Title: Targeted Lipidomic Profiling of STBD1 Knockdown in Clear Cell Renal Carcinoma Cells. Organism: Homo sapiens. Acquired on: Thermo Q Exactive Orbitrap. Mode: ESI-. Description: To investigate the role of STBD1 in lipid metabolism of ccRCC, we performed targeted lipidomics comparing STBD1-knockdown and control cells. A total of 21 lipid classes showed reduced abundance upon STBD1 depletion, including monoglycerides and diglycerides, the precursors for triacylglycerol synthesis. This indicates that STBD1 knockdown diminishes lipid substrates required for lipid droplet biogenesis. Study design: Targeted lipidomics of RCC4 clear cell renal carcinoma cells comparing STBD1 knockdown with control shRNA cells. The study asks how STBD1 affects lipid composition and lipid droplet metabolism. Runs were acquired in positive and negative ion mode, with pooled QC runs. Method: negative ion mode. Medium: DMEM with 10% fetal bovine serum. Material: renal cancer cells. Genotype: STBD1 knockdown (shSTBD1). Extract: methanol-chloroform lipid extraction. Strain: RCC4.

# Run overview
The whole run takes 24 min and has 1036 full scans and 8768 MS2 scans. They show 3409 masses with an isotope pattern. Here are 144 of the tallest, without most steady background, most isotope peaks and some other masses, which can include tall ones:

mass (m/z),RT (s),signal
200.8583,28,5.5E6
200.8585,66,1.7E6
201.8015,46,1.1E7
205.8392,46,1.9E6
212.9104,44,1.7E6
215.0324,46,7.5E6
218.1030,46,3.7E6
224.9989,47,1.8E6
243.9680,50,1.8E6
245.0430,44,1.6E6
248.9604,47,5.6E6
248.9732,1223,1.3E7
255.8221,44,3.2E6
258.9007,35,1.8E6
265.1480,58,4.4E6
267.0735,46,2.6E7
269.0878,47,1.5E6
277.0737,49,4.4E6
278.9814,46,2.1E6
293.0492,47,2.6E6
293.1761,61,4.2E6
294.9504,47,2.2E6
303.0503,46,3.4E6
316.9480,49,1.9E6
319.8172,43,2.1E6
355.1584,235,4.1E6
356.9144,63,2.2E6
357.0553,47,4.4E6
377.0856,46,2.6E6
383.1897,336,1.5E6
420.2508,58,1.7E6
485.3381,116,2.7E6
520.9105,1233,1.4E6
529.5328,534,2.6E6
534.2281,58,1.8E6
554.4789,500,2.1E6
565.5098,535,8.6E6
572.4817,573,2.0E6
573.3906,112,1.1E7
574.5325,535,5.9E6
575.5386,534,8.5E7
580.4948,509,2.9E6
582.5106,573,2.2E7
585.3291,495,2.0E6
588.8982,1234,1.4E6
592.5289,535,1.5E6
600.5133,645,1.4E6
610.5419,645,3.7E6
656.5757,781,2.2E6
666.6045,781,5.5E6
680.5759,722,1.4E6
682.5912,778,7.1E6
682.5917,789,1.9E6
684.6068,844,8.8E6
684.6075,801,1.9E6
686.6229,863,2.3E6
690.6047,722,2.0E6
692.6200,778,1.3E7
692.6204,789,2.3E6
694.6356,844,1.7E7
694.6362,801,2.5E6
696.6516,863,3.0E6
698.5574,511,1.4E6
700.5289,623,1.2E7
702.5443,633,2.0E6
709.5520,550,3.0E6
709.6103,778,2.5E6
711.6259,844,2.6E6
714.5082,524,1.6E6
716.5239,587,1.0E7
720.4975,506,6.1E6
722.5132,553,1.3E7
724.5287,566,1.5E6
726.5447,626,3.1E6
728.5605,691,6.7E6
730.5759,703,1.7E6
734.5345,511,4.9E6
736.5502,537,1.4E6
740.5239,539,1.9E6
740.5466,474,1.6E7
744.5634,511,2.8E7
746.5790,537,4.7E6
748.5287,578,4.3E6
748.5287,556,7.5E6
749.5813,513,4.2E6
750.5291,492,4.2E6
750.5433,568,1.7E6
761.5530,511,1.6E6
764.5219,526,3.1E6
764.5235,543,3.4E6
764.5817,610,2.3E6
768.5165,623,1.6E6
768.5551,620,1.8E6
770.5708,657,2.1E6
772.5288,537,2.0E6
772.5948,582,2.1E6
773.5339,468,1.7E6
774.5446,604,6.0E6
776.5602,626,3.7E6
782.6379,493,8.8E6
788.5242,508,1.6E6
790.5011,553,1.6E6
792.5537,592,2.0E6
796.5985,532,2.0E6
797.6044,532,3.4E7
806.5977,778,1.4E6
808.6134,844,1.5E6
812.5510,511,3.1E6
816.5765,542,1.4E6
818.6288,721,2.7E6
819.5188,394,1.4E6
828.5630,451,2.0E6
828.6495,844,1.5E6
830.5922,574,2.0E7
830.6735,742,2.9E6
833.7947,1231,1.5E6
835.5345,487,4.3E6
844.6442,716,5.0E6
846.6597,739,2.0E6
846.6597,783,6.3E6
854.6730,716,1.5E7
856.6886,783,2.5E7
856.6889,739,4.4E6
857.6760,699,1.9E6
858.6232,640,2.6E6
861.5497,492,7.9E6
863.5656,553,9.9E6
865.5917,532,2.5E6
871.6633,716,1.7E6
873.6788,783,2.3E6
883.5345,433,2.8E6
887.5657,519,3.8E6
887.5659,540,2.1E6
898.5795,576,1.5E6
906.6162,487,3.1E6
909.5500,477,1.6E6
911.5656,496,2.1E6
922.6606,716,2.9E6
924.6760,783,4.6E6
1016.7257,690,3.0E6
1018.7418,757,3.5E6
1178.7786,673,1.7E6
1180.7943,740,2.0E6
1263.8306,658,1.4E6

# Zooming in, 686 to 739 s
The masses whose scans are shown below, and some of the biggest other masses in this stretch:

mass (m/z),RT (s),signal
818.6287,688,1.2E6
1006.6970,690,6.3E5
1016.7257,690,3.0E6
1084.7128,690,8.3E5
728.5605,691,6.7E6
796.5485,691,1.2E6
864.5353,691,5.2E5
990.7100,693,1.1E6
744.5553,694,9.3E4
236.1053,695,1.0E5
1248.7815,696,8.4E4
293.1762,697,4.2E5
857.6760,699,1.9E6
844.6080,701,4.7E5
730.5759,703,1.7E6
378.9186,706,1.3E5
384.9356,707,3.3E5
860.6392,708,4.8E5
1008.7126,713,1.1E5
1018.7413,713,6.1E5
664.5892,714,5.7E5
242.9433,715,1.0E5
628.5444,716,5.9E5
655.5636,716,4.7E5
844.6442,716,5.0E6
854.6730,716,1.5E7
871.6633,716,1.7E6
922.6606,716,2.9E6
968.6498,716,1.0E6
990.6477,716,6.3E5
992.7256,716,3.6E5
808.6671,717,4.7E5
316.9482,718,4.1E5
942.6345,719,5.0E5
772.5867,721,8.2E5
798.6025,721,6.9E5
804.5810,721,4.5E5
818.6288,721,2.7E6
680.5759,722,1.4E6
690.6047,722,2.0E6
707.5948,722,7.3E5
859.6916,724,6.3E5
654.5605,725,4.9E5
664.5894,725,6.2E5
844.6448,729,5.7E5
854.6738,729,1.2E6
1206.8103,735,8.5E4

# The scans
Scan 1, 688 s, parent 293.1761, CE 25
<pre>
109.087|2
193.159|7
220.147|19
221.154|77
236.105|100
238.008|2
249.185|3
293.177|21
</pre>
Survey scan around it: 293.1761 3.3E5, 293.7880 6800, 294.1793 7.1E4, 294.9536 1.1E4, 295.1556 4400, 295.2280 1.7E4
Composition C17H25O4-; not identified further.
Assigned peaks: 293.177 = C17H25O4- (precursor) | 236.105 = C13H16O4-• | 221.154 = C14H21O2- loss of C3H4O2 | 220.147 = C14H20O2-• | 193.159 = C13H21O- loss of C4H4O3

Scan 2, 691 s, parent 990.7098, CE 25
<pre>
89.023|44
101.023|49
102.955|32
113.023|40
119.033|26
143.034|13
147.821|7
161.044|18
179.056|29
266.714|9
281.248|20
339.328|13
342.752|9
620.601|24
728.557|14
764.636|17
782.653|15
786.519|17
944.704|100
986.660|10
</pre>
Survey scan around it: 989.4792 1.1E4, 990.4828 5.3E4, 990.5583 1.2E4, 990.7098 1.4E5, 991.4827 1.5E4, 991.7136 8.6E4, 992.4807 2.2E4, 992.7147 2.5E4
Composition C53H100NO15-; not identified further.

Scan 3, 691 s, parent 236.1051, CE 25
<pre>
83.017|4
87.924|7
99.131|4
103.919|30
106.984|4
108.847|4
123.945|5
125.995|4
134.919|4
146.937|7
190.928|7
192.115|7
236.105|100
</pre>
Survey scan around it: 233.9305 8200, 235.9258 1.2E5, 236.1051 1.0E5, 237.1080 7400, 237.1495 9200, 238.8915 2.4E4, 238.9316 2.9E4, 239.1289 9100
Likely inorganic or metal-containing ion. The spectrum may be mixed.

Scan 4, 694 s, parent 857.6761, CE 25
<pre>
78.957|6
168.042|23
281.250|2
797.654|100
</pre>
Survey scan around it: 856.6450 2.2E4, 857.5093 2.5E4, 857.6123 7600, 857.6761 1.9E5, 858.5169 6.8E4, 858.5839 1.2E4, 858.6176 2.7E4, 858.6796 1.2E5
SM 42:2;O2, C47H93N2O6P, [M+HCOO]-; sphingomyelin by its class-specific fragments. Sum composition; the individual chains are not resolved.
Assigned peaks: 797.654 = C46H90N2O6P- loss of C2H4O2 | 168.042 = C4H11NO4P-

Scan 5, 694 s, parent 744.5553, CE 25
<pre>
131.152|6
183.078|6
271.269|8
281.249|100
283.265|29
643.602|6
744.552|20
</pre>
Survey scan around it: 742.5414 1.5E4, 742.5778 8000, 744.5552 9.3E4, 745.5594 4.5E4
Composition C41H79NO8P-; not identified further. Class: Glycerophospholipids.
Assigned peaks: 744.552 = C41H79NO8P- (precursor) | 283.265 = C18H35O2- | 281.249 = C18H33O2-

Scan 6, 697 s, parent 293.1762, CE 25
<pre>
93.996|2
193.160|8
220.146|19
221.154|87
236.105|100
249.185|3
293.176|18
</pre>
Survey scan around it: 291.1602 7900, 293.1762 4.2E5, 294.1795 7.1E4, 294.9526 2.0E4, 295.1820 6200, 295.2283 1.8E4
Composition C17H25O4-; not identified further.
Assigned peaks: 293.176 = C17H25O4- (precursor) | 236.105 = C13H16O4-• | 221.154 = C14H21O2- loss of C3H4O2 | 220.146 = C14H20O2-• | 193.160 = C13H21O- loss of C4H4O3

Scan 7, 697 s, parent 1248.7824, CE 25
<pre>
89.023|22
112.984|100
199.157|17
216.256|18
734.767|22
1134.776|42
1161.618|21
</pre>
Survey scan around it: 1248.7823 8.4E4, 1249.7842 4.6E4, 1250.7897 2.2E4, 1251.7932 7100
Tentative composition C62H115NNaO22-. This ion alone may not settle the call.

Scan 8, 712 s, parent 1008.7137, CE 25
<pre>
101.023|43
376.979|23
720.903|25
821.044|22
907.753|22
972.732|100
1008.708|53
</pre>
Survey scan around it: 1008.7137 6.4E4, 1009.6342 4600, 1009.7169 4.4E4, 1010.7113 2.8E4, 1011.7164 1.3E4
Tentative composition C54H103ClNO13-. A better scan would help confirm this.

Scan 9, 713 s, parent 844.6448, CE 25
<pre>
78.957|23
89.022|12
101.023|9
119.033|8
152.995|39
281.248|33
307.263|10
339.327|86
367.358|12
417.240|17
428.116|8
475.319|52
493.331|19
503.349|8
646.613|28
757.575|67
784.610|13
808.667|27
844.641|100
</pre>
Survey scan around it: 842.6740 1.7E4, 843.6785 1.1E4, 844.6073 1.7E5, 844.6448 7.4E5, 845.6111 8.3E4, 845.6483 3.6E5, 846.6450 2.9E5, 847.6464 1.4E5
Probably HexCer 42:2;O2, C48H91NO8, as [M+Cl]-. This ion alone may not settle the call.
Assigned peaks: 844.641 = C48H91ClNO8- (precursor) | 808.667 = C48H90NO8- loss of HCl | 757.575 = C44H82ClO7- loss of C4H9NO | 646.613 = C42H80NO3- loss of C6H11ClO5 | 493.331 = C26H50ClO6- | 475.319 = C26H48ClO5- | 367.358 = C24H47O2- | 339.327 = C22H43O2- | 281.248 = C18H33O2-

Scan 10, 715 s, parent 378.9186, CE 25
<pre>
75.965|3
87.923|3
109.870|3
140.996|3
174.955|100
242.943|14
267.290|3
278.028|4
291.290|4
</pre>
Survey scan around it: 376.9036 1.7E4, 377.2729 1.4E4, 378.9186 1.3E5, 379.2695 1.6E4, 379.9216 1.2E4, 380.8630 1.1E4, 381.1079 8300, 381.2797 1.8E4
Likely inorganic or metal-containing ion.

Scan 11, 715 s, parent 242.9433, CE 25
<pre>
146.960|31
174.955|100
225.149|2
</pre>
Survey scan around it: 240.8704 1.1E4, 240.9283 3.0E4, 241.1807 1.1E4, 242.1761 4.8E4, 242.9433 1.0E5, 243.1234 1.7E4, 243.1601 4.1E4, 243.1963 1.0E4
Likely inorganic or metal-containing ion. A better scan would help confirm this.

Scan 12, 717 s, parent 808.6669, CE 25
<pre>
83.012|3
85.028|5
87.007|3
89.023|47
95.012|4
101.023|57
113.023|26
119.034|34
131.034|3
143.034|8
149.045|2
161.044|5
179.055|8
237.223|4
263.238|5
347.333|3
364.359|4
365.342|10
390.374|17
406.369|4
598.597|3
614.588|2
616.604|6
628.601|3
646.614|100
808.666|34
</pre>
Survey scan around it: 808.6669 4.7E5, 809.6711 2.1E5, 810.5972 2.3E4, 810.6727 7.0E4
Appears at about the same time as scan 9, and the two masses fit one molecule, C48H91NO8, as [M+Cl]- there and [M-H]- here. [M-H]- of HexCer 42:2;O2, C48H91NO8.

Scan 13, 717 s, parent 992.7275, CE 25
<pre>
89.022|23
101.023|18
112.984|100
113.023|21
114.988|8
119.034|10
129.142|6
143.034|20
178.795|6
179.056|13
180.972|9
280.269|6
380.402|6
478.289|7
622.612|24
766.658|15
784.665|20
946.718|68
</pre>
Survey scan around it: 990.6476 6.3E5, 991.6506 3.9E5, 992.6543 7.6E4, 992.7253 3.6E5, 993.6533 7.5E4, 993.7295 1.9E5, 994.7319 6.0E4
Composition C53H102NO15-; not identified further.

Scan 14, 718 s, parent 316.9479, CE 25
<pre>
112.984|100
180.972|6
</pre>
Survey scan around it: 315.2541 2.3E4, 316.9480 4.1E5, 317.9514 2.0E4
Reads as salt cluster ion (C5HO6F6Na2-).

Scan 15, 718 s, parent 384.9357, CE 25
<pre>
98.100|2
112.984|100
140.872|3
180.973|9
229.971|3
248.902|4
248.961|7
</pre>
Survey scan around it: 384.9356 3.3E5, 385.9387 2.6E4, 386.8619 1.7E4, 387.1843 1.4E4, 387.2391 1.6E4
Reads as salt cluster ion (C6O6F9Na2-).

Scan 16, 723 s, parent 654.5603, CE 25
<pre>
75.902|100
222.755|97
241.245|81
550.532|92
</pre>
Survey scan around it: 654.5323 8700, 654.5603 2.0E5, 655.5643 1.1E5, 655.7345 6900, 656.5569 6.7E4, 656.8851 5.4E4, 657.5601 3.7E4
Likely inorganic or metal-containing ion.

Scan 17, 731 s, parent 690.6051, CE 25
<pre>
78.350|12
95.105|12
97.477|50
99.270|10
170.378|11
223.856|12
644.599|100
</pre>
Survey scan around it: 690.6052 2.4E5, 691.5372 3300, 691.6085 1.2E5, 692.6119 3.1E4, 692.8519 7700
Tentative composition C43H80NO5-.
Assigned peaks: 644.599 = C42H78NO3- loss of CH2O2

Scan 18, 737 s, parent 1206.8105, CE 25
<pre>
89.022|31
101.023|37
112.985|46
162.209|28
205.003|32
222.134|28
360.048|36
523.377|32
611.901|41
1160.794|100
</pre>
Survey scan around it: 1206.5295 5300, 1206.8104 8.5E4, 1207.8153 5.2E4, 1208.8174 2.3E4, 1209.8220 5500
Composition C63H116NO20-; not identified further. A better scan would help confirm this. Much of the strong signal is not assigned to this ion.

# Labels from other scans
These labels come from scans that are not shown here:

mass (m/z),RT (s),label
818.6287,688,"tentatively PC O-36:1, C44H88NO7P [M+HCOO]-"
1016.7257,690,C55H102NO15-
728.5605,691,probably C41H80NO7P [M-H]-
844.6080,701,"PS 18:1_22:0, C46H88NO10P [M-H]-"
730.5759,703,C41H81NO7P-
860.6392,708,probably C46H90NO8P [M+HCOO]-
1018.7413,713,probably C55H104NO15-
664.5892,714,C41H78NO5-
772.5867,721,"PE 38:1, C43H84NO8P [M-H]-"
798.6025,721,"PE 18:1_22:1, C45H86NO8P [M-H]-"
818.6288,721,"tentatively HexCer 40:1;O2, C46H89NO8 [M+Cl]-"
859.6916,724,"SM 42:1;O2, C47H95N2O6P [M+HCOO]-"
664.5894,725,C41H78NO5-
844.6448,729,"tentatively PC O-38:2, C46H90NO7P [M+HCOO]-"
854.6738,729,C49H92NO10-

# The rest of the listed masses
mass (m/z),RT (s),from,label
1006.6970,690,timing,probably [M+Cl]- of the molecule that gives 1016.7257 (C54H101NO13)
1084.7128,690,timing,probably [M+HCOO+HCOONa]- of the molecule that gives 1016.7257 (C54H101NO13)
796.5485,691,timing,probably [M-H+HCOONa]- of the molecule that gives 728.5605 (C41H80NO7P)
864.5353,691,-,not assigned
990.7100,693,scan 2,probably C53H100NO15-
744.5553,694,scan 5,C41H79NO8P-
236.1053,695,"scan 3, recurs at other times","probably an inorganic or metal-containing ion (perhaps background, or a peak's tail)"
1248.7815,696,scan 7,tentatively C62H115NNaO22-
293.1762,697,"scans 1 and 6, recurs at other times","C17H25O4- (perhaps background, or a peak's tail)"
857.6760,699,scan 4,"SM 42:2;O2, C47H93N2O6P [M+HCOO]-"
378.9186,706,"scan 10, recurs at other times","probably an inorganic or metal-containing ion (perhaps background, or a peak's tail)"
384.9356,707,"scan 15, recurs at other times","probably a salt cluster ion (perhaps background, or a peak's tail)"
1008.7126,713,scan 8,tentatively C54H103ClNO13-
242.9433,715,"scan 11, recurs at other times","probably an inorganic or metal-containing ion (perhaps background, or a peak's tail)"
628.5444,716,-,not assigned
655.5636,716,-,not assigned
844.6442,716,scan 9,"likely HexCer 42:2;O2, C48H91NO8 [M+Cl]-"
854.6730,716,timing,probably [M+HCOO]- of the molecule that gives 844.6442 (likely HexCer 42:2;O2)
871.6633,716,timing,probably [M+NO3]- of the molecule that gives 844.6442 (likely HexCer 42:2;O2)
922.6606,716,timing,probably [M+CF3COO]- of the molecule that gives 844.6442 (likely HexCer 42:2;O2)
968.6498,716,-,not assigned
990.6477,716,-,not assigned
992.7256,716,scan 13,probably C53H102NO15-
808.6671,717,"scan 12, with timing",probably [M-H]- of the molecule that gives 844.6442 (likely HexCer 42:2;O2)
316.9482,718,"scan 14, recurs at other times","probably a salt cluster ion (perhaps background, or a peak's tail)"
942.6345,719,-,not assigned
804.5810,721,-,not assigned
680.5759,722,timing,probably [M+Cl]- of the molecule that gives 690.6047 (tentatively C42H79NO3)
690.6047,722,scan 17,"tentatively C43H80NO5-, which with 680.5759 and 707.5948 fits [M+HCOO]- of C42H79NO3"
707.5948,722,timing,probably [M+NO3]- of the molecule that gives 690.6047 (tentatively C42H79NO3)
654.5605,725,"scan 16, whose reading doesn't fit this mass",not assigned
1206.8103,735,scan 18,probably C63H116NO20- (the spectrum may be mixed)

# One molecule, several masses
- At 690 s, 3 masses probably come from one molecule, C54H101NO13: 1016.7257 [M+HCOO]-, 1006.6970 [M+Cl]- and 1084.7128 [M+HCOO+HCOONa]-.
- At 691 s, 2 masses probably come from one molecule, C41H80NO7P: 728.5605 [M-H]- and 796.5485 [M-H+HCOONa]-.
- At 716 s, 5 masses probably come from one molecule, likely HexCer 42:2;O2 (C48H91NO8): 844.6442 [M+Cl]-, 808.6671 [M-H]-, 854.6730 [M+HCOO]-, 871.6633 [M+NO3]- and 922.6606 [M+CF3COO]-.
- At 722 s, 3 masses probably come from one molecule, C42H79NO3: 690.6047 [M+HCOO]-, 680.5759 [M+Cl]- and 707.5948 [M+NO3]-.